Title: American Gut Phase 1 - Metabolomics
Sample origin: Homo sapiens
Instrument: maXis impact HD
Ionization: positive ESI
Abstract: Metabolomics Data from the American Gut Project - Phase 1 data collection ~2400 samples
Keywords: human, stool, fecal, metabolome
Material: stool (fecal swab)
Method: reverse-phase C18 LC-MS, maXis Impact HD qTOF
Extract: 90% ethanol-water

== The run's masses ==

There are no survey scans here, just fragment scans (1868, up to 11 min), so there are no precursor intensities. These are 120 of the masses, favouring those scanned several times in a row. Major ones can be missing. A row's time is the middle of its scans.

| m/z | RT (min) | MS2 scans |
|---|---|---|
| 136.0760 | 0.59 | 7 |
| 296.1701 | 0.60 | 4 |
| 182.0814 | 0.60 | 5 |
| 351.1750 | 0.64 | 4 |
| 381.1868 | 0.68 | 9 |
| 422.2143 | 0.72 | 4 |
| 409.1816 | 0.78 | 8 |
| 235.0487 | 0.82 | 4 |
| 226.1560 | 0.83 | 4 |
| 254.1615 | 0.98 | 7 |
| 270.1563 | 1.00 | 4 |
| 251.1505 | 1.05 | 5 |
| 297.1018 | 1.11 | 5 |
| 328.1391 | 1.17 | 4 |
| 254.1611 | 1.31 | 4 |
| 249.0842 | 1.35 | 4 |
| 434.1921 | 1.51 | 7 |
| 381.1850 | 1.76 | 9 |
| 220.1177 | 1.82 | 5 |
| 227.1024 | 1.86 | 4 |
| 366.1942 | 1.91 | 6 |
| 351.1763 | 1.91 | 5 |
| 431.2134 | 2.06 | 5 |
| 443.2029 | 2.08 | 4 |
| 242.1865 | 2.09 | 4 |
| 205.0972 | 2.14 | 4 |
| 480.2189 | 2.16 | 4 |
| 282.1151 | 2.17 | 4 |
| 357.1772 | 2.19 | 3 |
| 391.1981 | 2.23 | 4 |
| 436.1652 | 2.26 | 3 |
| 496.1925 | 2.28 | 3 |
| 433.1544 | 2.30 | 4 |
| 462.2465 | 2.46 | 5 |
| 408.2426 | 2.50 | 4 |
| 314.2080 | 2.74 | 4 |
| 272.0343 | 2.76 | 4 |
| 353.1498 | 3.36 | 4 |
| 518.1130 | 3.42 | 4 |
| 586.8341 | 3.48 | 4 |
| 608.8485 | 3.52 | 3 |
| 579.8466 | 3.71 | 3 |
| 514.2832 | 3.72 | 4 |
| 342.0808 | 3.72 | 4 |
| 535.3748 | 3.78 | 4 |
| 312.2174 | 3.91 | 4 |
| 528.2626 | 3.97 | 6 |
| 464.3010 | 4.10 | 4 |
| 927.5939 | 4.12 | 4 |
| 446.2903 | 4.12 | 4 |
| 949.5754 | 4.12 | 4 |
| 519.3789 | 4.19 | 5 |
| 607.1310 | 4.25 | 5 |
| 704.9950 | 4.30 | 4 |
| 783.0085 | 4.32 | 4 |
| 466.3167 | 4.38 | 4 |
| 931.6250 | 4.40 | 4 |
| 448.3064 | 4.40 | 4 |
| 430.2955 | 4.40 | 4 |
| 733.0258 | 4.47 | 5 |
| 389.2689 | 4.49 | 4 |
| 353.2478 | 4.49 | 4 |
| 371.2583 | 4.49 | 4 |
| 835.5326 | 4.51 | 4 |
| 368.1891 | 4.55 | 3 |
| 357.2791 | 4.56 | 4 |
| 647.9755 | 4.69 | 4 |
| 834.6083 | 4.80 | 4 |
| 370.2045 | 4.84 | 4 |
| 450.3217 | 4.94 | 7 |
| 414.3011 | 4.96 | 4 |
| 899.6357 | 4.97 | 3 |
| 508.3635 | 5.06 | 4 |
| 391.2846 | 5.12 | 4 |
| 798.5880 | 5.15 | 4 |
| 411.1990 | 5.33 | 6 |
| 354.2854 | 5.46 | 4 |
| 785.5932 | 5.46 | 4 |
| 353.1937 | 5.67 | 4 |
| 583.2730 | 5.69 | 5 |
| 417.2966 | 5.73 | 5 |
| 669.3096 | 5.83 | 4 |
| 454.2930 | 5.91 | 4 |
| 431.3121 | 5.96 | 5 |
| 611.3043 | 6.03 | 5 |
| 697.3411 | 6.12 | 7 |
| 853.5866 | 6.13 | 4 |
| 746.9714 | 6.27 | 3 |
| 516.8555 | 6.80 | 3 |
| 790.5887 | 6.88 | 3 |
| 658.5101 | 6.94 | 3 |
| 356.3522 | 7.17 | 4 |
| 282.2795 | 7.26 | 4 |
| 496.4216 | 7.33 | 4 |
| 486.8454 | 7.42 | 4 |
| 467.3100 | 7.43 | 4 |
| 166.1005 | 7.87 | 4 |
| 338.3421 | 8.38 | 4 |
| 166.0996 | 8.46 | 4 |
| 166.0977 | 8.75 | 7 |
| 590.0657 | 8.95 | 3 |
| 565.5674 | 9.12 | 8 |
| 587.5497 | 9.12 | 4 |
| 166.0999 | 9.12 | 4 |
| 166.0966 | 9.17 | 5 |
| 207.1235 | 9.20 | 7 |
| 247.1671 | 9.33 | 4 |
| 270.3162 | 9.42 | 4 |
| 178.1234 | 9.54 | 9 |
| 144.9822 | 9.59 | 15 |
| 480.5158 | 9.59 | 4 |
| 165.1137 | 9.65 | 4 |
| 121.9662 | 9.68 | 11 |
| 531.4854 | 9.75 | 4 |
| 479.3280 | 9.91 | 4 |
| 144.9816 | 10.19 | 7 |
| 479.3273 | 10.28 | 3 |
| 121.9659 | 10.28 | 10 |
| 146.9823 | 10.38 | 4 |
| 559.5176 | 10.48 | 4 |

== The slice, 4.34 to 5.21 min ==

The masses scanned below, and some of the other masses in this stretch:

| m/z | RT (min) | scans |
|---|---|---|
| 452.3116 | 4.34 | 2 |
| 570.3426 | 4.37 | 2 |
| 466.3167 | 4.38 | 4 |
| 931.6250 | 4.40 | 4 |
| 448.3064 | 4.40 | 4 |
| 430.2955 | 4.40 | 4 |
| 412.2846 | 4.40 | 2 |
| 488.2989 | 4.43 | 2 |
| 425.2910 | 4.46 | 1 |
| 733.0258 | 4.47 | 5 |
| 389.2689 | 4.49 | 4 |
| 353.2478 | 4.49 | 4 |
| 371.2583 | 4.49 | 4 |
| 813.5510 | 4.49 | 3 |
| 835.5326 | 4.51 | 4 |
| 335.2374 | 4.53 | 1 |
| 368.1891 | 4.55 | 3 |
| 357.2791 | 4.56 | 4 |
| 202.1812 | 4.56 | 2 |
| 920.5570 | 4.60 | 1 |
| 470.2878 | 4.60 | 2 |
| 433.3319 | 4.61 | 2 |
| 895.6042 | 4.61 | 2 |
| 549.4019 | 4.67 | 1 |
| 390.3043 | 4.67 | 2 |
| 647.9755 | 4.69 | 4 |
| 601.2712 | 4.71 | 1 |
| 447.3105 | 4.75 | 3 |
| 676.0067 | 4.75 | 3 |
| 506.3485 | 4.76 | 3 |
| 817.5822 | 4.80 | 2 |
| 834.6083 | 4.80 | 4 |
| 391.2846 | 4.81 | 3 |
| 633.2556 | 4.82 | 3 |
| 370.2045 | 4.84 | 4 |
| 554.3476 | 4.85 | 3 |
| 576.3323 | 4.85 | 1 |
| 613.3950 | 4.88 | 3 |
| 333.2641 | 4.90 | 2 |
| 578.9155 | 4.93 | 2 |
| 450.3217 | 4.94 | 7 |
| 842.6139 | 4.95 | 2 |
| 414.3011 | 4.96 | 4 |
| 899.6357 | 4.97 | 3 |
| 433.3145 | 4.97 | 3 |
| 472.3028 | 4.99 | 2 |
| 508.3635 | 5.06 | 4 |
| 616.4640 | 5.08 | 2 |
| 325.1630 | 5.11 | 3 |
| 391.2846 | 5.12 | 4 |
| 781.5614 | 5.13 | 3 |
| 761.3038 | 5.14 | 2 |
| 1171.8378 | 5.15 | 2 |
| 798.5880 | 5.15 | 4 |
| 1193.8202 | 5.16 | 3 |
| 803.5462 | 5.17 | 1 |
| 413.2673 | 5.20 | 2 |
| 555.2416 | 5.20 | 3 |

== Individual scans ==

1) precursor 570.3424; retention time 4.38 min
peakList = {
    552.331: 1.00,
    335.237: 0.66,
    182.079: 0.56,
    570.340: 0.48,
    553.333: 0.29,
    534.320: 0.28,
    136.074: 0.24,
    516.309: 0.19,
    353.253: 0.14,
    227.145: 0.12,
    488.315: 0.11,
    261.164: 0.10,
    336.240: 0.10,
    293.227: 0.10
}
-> Likely formula C33H47NO7 ([M+H]+, ion C33H48NO7+). Likely class: Steroids and steroid derivatives.
Possible structures for C33H47NO7 [M+H]+ (probability):
- CC(CCC(=O)NC(Cc1ccc(O)cc1)C(=O)O)C1CCC2C3C(=O)CC4CC(O)CCC4(C)C3CC(O)C12C (in silico) 0.05
- CC(CCC(=O)NC(Cc1ccc(O)cc1)C(=O)O)C1CCC2C3C(=O)C(O)C4CC(O)CCC4(C)C3CCC12C (in silico) 0.05
- something else 0.90
Assigned peaks:
- 570.340: C33H48NO7+ (precursor)
- 552.331: C33H46NO6+
- 516.309: C30H44O7+•
- 488.315: C32H42NO3+
- 335.237: C24H31O+
- 293.227: C22H29+
- 261.164: C20H21+

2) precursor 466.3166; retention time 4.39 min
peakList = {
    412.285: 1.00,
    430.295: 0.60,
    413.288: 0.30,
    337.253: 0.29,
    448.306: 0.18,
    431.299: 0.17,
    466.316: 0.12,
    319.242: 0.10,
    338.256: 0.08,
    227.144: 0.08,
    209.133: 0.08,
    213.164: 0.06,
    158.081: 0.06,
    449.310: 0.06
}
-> Level 2: glycocholic acid | C26H43NO6 | [M+H]+ | CC(CCC(=O)NCC(=O)O)C1CCC2C3C(O)CC4CC(O)CCC4(C)C3CC(O)C12C. Compound class: Lipids and lipid-like molecules / Steroids and steroid derivatives.
Assigned peaks:
- 466.316: C26H44NO6+ (precursor)
- 448.306: C26H42NO5+
- 430.295: C26H40NO4+
- 412.285: C26H38NO3+
- 337.253: C24H33O+
- 319.242: C24H31+
- 227.144: C16H19O+
- 213.164: C16H21+
- 209.133: C16H17+
- 158.081: C7H12NO3+ (*C(C)CCC(=O)NCC(=O)O)

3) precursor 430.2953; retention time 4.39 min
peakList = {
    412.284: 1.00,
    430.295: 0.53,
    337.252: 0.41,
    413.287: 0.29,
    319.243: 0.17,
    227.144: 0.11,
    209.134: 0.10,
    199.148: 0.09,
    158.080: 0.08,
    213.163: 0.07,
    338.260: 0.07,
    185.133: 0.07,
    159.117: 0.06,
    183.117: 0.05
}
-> Comes out with scan 2, and together they fit one molecule, C26H43NO6, as [M+H]+ there and [M+H-2H2O]+ here. That would make the ion C26H40NO4+.
Assigned peaks:
- 430.295: C26H40NO4+ (precursor)
- 412.284: C26H38NO3+
- 337.252: C24H33O+
- 319.243: C24H31+
- 227.144: C16H19O+
- 199.148: C15H19+
- 185.133: C14H17+
- 183.117: C14H15+
- 159.117: C12H15+

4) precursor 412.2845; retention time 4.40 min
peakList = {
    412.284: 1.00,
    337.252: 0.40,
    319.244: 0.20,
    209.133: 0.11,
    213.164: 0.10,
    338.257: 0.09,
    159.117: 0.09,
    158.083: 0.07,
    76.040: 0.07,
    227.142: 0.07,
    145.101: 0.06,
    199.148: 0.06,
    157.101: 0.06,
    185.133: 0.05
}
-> Ion formula C26H38NO3+; adduct and structure open. Possibly formed in the source.
Assigned peaks:
- 412.284: C26H38NO3+ (precursor)
- 337.252: C24H33O+
- 213.164: C16H21+
- 209.133: C16H17+
- 199.148: C15H19+
- 185.133: C14H17+
- 159.117: C12H15+
- 157.101: C12H13+
- 145.101: C11H13+
- 76.040: C2H6NO2+

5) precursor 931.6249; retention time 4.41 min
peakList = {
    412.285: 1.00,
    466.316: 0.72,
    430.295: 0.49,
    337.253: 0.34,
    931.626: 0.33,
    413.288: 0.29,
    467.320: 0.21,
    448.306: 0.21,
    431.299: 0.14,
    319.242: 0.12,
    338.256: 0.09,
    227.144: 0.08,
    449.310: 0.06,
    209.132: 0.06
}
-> Appears at about the same time as scan 2, and together they fit one molecule, C26H43NO6, as [M+H]+ there and [2M+H]+ here. That would make the ion C52H87N2O12+.
Assigned peaks:
- 931.626: C52H87N2O12+ (precursor)
- 466.316: C26H44NO6+
- 448.306: C26H42NO5+
- 430.295: C26H40NO4+
- 412.285: C26H38NO3+
- 337.253: C24H33O+
- 319.242: C24H31+
- 227.144: C16H19O+
- 209.132: C16H17+

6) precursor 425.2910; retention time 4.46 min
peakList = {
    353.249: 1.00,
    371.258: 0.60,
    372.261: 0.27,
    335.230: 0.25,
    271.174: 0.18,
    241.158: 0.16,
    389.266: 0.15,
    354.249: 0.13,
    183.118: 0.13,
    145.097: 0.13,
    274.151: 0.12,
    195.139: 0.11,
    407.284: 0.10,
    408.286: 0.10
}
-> Likely formula C24H40O6 ([M+H]+, ion C24H41O6+). Likely class: Steroids and steroid derivatives.
Possible structures for C24H40O6 [M+H]+ (probability):
- CC(CCC(=O)O)C1CCC2C3C(O)C(O)C4CC(O)CCC4(C)C3CC(O)C12C 0.10
- CC(CCC(=O)O)C1CCC2C3C(O)C(O)C4CCC(O)CC4(C)C3CC(O)C12C 0.04
- CC(CCC(=O)O)C1CCC2C3C(O)CC4CCC(O)C(O)C4(C)C3CC(O)C12C 0.03
- CC(CCC(=O)O)C1CCC2C3C(O)CC4(O)CC(O)CCC4(C)C3CC(O)C12C 0.03
- something else 0.80
Assigned peaks:
- 371.258: C24H35O3+
- 353.249: C24H33O2+
- 195.139: C12H19O2+
- 183.118: C14H15+

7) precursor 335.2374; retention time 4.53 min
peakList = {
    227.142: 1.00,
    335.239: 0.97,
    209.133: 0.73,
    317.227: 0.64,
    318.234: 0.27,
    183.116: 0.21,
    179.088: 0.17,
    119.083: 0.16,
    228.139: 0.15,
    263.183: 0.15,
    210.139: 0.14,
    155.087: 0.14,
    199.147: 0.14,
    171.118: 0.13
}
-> Ion formula C24H31O+; adduct and structure open. This ion alone may not settle the call.

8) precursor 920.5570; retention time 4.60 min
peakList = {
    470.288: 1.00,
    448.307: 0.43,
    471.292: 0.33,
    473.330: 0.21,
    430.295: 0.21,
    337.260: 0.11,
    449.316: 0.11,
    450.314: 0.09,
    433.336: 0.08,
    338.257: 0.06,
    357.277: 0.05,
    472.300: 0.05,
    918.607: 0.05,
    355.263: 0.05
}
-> Best ion formula, uncertain: C46H82NO17+.
Assigned peaks:
- 473.330: C32H43NO2+•
- 472.300: C35H38N+
- 470.288: C25H42O8+•
- 448.307: C26H42NO5+
- 430.295: C26H40NO4+
- 355.263: C24H35O2+
- 337.260: C17H37O6+

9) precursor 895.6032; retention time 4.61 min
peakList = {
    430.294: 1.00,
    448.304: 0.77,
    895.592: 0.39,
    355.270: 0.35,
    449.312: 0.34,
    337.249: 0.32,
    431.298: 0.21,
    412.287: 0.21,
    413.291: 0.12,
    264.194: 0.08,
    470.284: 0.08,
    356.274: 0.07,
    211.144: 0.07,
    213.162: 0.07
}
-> Ion formula C52H83N2O10+; adduct and structure open. Likely class: Steroids and steroid derivatives.
Assigned peaks:
- 449.312: C23H45O8+
- 413.291: C23H41O6+
- 412.287: C29H36N2+•
- 337.249: C19H33N2O3+
- 211.144: C11H19N2O2+

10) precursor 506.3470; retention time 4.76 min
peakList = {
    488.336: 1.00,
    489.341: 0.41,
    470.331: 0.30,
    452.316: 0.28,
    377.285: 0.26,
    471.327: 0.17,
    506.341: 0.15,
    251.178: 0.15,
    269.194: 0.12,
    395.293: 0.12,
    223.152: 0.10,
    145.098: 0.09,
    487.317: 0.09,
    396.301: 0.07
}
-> Likely formula C29H47NO6 ([M+H]+, ion C29H48NO6+).

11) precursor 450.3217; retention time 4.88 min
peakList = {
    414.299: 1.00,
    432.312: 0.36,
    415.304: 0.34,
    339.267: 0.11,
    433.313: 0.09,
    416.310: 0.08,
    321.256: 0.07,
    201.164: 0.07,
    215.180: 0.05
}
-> Putatively Glycoursodeoxycholic acid (C26H43NO5, [M+H]+): CC(CCC(=O)NCC(=O)O)C1CCC2C3C(O)CC4CC(O)CCC4(C)C3CCC12C. Class: Lipids and lipid-like molecules / Steroids and steroid derivatives.
Assigned peaks:
- 432.312: C26H42NO4+
- 215.180: C16H23+
- 201.164: C15H21+

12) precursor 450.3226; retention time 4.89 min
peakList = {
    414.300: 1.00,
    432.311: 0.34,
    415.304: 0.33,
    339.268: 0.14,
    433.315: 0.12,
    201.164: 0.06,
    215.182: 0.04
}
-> [M+H]+, C26H43NO5, C(C)(CCC(=O)NCC(=O)O)C1CCC2C3C(O)CC4CC(O)CCC4(C)C3CCC12C, Glycoursodeoxycholic acid [level 2] No standard was run, so an isomer is possible.
Assigned peaks:
- 432.311: C26H42NO4+
- 414.300: C26H40NO3+
- 201.164: C15H21+

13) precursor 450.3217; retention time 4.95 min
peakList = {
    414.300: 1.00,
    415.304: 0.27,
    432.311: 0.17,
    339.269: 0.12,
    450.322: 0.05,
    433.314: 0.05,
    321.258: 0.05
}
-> [M+H]+ of Glycoursodeoxycholic acid (C26H43NO5); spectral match. CC(CCC(=O)NCC(=O)O)C1CCC2C3C(O)CC4CC(O)CCC4(C)C3CCC12C The isomer Glycohyodeoxycholic acid (CC(CCC(=O)NCC(=O)O)C1CCC2C3CC(O)C4CC(O)CCC4(C)C3CCC12C) fits about as well. Compound class: Lipids and lipid-like molecules / Steroids and steroid derivatives.
Assigned peaks:
- 450.322: C26H44NO5+ (precursor)
- 432.311: C26H42NO4+
- 414.300: C26H40NO3+
- 339.269: C24H35O+
- 321.258: C24H33+

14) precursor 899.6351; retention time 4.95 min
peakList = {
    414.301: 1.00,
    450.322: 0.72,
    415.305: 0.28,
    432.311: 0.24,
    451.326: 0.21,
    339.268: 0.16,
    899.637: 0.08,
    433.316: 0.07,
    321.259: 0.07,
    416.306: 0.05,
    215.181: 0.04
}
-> Appears at about the same time as scan 11, and together they fit one molecule, C26H43NO5, as [M+H]+ there and [2M+H]+ here. The ion is then C52H87N2O10+.
Assigned peaks:
- 899.637: C52H87N2O10+ (precursor)
- 450.322: C26H44NO5+
- 432.311: C26H42NO4+
- 414.301: C26H40NO3+
- 321.259: C24H33+

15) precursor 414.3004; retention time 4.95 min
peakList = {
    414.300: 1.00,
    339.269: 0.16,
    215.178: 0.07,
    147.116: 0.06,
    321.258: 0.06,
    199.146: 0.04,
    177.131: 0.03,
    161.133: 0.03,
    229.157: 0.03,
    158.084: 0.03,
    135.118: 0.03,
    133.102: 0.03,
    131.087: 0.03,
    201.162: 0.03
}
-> Elutes with scan 11, and the two masses fit one molecule, C26H43NO5, as [M+H]+ there and [M+H-2H2O]+ here. The ion is then C26H40NO3+.
Assigned peaks:
- 414.300: C26H40NO3+ (precursor)
- 339.269: C24H35O+
- 321.258: C24H33+
- 161.133: C12H17+
- 135.118: C10H15+
- 133.102: C10H13+
- 131.087: C10H11+

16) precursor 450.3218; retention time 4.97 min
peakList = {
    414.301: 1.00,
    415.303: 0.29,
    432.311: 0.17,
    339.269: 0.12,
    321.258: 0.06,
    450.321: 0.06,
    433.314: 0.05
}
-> Level 2: Glycoursodeoxycholic acid | C26H43NO5 | [M+H]+ | CC(CCC(=O)NCC(=O)O)C1CCC2C3C(O)CC4CC(O)CCC4(C)C3CCC12C The spectrum does not separate it from Glycohyodeoxycholic acid (CC(CCC(=O)NCC(=O)O)C1CCC2C3CC(O)C4CC(O)CCC4(C)C3CCC12C).
Assigned peaks:
- 450.321: C26H44NO5+ (precursor)
- 432.311: C26H42NO4+
- 414.301: C26H40NO3+
- 339.269: C24H35O+
- 321.258: C24H33+

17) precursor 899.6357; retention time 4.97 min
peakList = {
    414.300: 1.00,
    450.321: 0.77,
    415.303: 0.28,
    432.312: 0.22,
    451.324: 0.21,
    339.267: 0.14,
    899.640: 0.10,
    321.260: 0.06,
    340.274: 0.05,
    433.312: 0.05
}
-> Appears at about the same time as scan 11, and the two masses fit one molecule, C26H43NO5, as [M+H]+ there and [2M+H]+ here. The ion is then C52H87N2O10+.
Assigned peaks:
- 899.640: C52H87N2O10+ (precursor)
- 450.321: C26H44NO5+
- 432.312: C26H42NO4+
- 414.300: C26H40NO3+

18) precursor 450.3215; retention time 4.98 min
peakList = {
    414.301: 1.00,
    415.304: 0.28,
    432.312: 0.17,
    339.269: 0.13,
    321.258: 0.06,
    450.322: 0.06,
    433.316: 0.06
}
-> [M+H]+, C26H43NO5, CC(CCC(=O)NCC(=O)O)C1CCC2C3C(O)CC4CC(O)CCC4(C)C3CCC12C, Glycoursodeoxycholic acid [level 2] Alternative with the same formula: Glycohyodeoxycholic acid (CC(CCC(=O)NCC(=O)O)C1CCC2C3CC(O)C4CC(O)CCC4(C)C3CCC12C). Compound class: Lipids and lipid-like molecules / Steroids and steroid derivatives.
Assigned peaks:
- 450.322: C26H44NO5+ (precursor)
- 432.312: C26H42NO4+
- 414.301: C26H40NO3+
- 339.269: C24H35O+
- 321.258: C24H33+

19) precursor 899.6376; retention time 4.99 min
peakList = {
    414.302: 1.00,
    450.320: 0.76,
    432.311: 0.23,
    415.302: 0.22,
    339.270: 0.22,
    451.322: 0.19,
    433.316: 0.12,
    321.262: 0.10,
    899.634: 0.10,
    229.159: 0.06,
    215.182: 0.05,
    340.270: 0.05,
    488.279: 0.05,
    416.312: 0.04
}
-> Elutes with scan 11, and the two masses fit one molecule, C26H43NO5, as [M+H]+ there and [2M+H]+ here. That would make the ion C52H87N2O10+.
Assigned peaks:
- 899.634: C52H87N2O10+ (precursor)
- 488.279: C31H38NO4+
- 433.316: C23H45O7+
- 432.311: C26H42NO4+
- 415.302: C30H39O+
- 414.302: C26H40NO3+
- 229.159: C16H21O+

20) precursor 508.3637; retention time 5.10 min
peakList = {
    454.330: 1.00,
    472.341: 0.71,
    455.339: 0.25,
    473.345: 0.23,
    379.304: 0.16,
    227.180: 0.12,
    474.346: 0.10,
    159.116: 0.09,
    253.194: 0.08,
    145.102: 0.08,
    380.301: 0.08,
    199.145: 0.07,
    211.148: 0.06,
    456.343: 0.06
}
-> Likely formula C29H49NO6 ([M+H]+, ion C29H50NO6+). Likely class: Steroids and steroid derivatives.
Assigned peaks:
- 472.341: C29H46NO4+
- 455.339: C26H47O6+
- 454.330: C26H46O6+•
- 380.301: C19H42NO6+
- 227.180: C17H23+
- 211.148: C16H19+
- 145.102: C11H13+

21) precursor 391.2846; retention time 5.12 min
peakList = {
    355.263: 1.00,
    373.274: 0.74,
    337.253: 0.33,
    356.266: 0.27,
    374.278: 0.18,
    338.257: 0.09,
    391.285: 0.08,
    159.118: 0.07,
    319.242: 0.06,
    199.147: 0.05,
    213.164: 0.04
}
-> Ion formula C24H39O4+; adduct and structure open. Likely class: Steroids and steroid derivatives. Possibly formed in the source.
Assigned peaks:
- 391.285: C24H39O4+ (precursor)
- 373.274: C24H37O3+
- 355.263: C24H35O2+
- 337.253: C24H33O+
- 319.242: C24H31+
- 213.164: C16H21+
- 159.118: C12H15+

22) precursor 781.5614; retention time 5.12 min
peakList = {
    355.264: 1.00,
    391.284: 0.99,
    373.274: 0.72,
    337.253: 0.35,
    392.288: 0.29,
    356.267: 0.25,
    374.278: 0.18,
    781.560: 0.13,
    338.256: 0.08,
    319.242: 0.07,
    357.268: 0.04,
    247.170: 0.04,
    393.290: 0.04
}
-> Ion formula C48H77O8+; adduct and structure open. Likely class: Steroids and steroid derivatives.
Assigned peaks:
- 781.560: C48H77O8+ (precursor)
- 391.284: C24H39O4+
- 373.274: C24H37O3+
- 355.264: C24H35O2+
- 337.253: C24H33O+
- 319.242: C24H31+
- 247.170: C16H23O2+

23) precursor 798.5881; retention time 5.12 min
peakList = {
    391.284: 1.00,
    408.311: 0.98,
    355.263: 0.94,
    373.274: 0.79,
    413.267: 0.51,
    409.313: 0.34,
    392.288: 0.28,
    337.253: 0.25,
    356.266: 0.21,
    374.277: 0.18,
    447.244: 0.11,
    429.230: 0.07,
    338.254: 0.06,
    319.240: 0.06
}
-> Ion formula C48H80NO8+; adduct and structure open. This ion alone may not settle the call.
Assigned peaks:
- 408.311: C24H42NO4+
- 391.284: C24H39O4+
- 373.274: C24H37O3+
- 355.263: C24H35O2+
- 337.253: C24H33O+

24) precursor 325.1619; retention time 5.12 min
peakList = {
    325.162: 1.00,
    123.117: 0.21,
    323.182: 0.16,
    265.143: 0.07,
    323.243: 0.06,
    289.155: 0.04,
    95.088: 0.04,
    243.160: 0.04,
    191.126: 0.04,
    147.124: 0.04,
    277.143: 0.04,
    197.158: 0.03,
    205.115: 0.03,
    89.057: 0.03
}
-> Best ion formula, uncertain: C15H26NaO6+.

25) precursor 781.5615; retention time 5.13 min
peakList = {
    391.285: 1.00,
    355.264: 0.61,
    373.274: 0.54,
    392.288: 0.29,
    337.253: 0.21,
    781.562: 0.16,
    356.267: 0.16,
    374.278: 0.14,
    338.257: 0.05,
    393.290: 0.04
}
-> Ion formula C48H77O8+; adduct and structure open. Likely class: Steroids and steroid derivatives.
Assigned peaks:
- 781.562: C48H77O8+ (precursor)
- 391.285: C24H39O4+
- 373.274: C24H37O3+
- 355.264: C24H35O2+
- 337.253: C24H33O+

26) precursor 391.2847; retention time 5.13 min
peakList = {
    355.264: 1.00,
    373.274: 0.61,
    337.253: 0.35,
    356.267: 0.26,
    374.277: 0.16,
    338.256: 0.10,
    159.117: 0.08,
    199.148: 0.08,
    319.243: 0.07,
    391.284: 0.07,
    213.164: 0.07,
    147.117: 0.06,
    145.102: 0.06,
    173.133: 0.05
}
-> Ion formula C24H39O4+; adduct and structure open. Likely class: Steroids and steroid derivatives. Possibly formed in the source.
Assigned peaks:
- 391.284: C24H39O4+ (precursor)
- 373.274: C24H37O3+
- 355.264: C24H35O2+
- 337.253: C24H33O+
- 319.243: C24H31+
- 213.164: C16H21+
- 199.148: C15H19+
- 173.133: C13H17+
- 159.117: C12H15+
- 147.117: C11H15+
- 145.102: C11H13+

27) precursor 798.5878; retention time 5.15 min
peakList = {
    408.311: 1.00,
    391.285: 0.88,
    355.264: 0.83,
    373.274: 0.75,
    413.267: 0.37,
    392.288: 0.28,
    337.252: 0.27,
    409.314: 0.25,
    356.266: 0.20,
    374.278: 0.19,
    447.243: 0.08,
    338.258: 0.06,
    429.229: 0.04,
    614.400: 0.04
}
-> Ion formula C48H80NO8+; adduct and structure open. This ion alone may not settle the call.
Assigned peaks:
- 429.229: C25H33O6+
- 408.311: C24H42NO4+
- 391.285: C24H39O4+
- 373.274: C24H37O3+
- 355.264: C24H35O2+

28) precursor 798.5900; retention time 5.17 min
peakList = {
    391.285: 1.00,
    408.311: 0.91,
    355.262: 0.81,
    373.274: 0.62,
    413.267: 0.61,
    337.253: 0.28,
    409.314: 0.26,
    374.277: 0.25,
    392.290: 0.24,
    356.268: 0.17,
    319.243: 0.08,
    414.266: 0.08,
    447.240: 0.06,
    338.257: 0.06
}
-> Best ion formula, uncertain: C48H80NO8+. This ion alone may not settle the call.
Assigned peaks:
- 414.266: C25H36NO4+
- 408.311: C24H42NO4+
- 391.285: C24H39O4+
- 373.274: C24H37O3+
- 337.253: C24H33O+
- 319.243: C24H31+

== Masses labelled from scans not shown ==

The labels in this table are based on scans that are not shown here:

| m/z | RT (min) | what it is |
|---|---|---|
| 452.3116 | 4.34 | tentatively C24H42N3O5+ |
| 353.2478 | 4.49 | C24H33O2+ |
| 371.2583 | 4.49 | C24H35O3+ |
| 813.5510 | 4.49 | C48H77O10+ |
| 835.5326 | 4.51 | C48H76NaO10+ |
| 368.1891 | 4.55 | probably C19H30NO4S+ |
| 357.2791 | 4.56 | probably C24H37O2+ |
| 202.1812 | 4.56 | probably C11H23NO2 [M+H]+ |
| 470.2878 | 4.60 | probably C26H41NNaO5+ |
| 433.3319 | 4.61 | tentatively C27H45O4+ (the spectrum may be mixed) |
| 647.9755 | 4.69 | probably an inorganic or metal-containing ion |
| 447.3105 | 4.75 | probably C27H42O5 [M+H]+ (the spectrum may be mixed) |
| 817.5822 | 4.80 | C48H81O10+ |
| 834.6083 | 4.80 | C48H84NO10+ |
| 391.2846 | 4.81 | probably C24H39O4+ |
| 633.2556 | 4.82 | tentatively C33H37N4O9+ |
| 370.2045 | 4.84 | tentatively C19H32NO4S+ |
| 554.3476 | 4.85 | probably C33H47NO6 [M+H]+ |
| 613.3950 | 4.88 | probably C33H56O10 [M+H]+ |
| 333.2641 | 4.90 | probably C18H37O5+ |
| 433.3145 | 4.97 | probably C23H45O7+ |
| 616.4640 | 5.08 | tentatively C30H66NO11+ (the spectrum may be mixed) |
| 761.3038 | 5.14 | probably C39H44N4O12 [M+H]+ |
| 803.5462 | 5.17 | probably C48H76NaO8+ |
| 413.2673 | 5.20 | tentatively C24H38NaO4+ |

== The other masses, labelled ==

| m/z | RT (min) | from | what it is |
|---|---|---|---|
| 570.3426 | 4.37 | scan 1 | probably C33H47NO7 [M+H]+ |
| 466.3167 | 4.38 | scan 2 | putatively glycocholic acid, C26H43NO6 [M+H]+ |
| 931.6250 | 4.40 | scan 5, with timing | probably [2M+H]+ of the molecule that gives 466.3167 (putatively glycocholic acid) |
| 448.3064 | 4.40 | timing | probably [M+H-H2O]+ of the molecule that gives 466.3167 (putatively glycocholic acid) |
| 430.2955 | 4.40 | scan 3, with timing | probably [M+H-2H2O]+ of the molecule that gives 466.3167 (putatively glycocholic acid) |
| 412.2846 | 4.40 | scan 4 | C26H38NO3+ |
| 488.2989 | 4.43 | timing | probably [M+Na]+ of the molecule that gives 466.3167 (putatively glycocholic acid) |
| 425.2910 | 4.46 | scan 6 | probably C24H40O6 [M+H]+ |
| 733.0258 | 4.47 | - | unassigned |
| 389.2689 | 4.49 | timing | probably [M+H-2H2O]+ of the molecule that gives 425.2910 (C24H40O6) |
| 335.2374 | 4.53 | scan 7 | probably C24H31O+ |
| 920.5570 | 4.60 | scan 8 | tentatively C46H82NO17+ |
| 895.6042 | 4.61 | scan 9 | C52H83N2O10+ |
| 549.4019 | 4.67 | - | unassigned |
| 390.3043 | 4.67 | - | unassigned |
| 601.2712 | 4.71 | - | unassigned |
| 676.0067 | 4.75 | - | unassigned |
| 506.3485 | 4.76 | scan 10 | probably C29H47NO6 [M+H]+ |
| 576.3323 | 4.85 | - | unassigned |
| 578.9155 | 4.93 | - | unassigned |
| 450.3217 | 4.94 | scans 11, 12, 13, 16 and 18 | putatively Glycoursodeoxycholic acid, C26H43NO5 [M+H]+ |
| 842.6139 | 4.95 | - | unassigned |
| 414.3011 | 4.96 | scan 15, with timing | probably [M+H-2H2O]+ of the molecule that gives 450.3217 (putatively Glycoursodeoxycholic acid) |
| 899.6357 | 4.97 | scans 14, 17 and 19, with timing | probably [2M+H]+ of the molecule that gives 450.3217 (putatively Glycoursodeoxycholic acid) |
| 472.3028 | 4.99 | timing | probably [M+Na]+ of the molecule that gives 450.3217 (putatively Glycoursodeoxycholic acid) |
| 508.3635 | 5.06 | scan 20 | probably C29H49NO6 [M+H]+ |
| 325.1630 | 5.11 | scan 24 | tentatively C15H26NaO6+ |
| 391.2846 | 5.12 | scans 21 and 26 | C24H39O4+ |
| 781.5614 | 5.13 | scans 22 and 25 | C48H77O8+ |
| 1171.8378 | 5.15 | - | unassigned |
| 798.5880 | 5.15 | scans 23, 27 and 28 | probably C48H80NO8+ |
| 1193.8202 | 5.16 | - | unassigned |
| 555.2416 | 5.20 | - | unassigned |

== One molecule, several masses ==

- At 4.38 min, 5 masses probably come from one molecule, putatively glycocholic acid (C26H43NO6): 466.3167 [M+H]+, 488.2989 [M+Na]+, 448.3064 [M+H-H2O]+, 430.2955 [M+H-2H2O]+ and 931.6250 [2M+H]+.
- At 4.46 min, 2 masses probably come from one molecule, C24H40O6: 425.2910 [M+H]+ and 389.2689 [M+H-2H2O]+.
- At 4.94 min, 4 masses probably come from one molecule, putatively Glycoursodeoxycholic acid (C26H43NO5): 450.3217 [M+H]+, 472.3028 [M+Na]+, 414.3011 [M+H-2H2O]+ and 899.6357 [2M+H]+.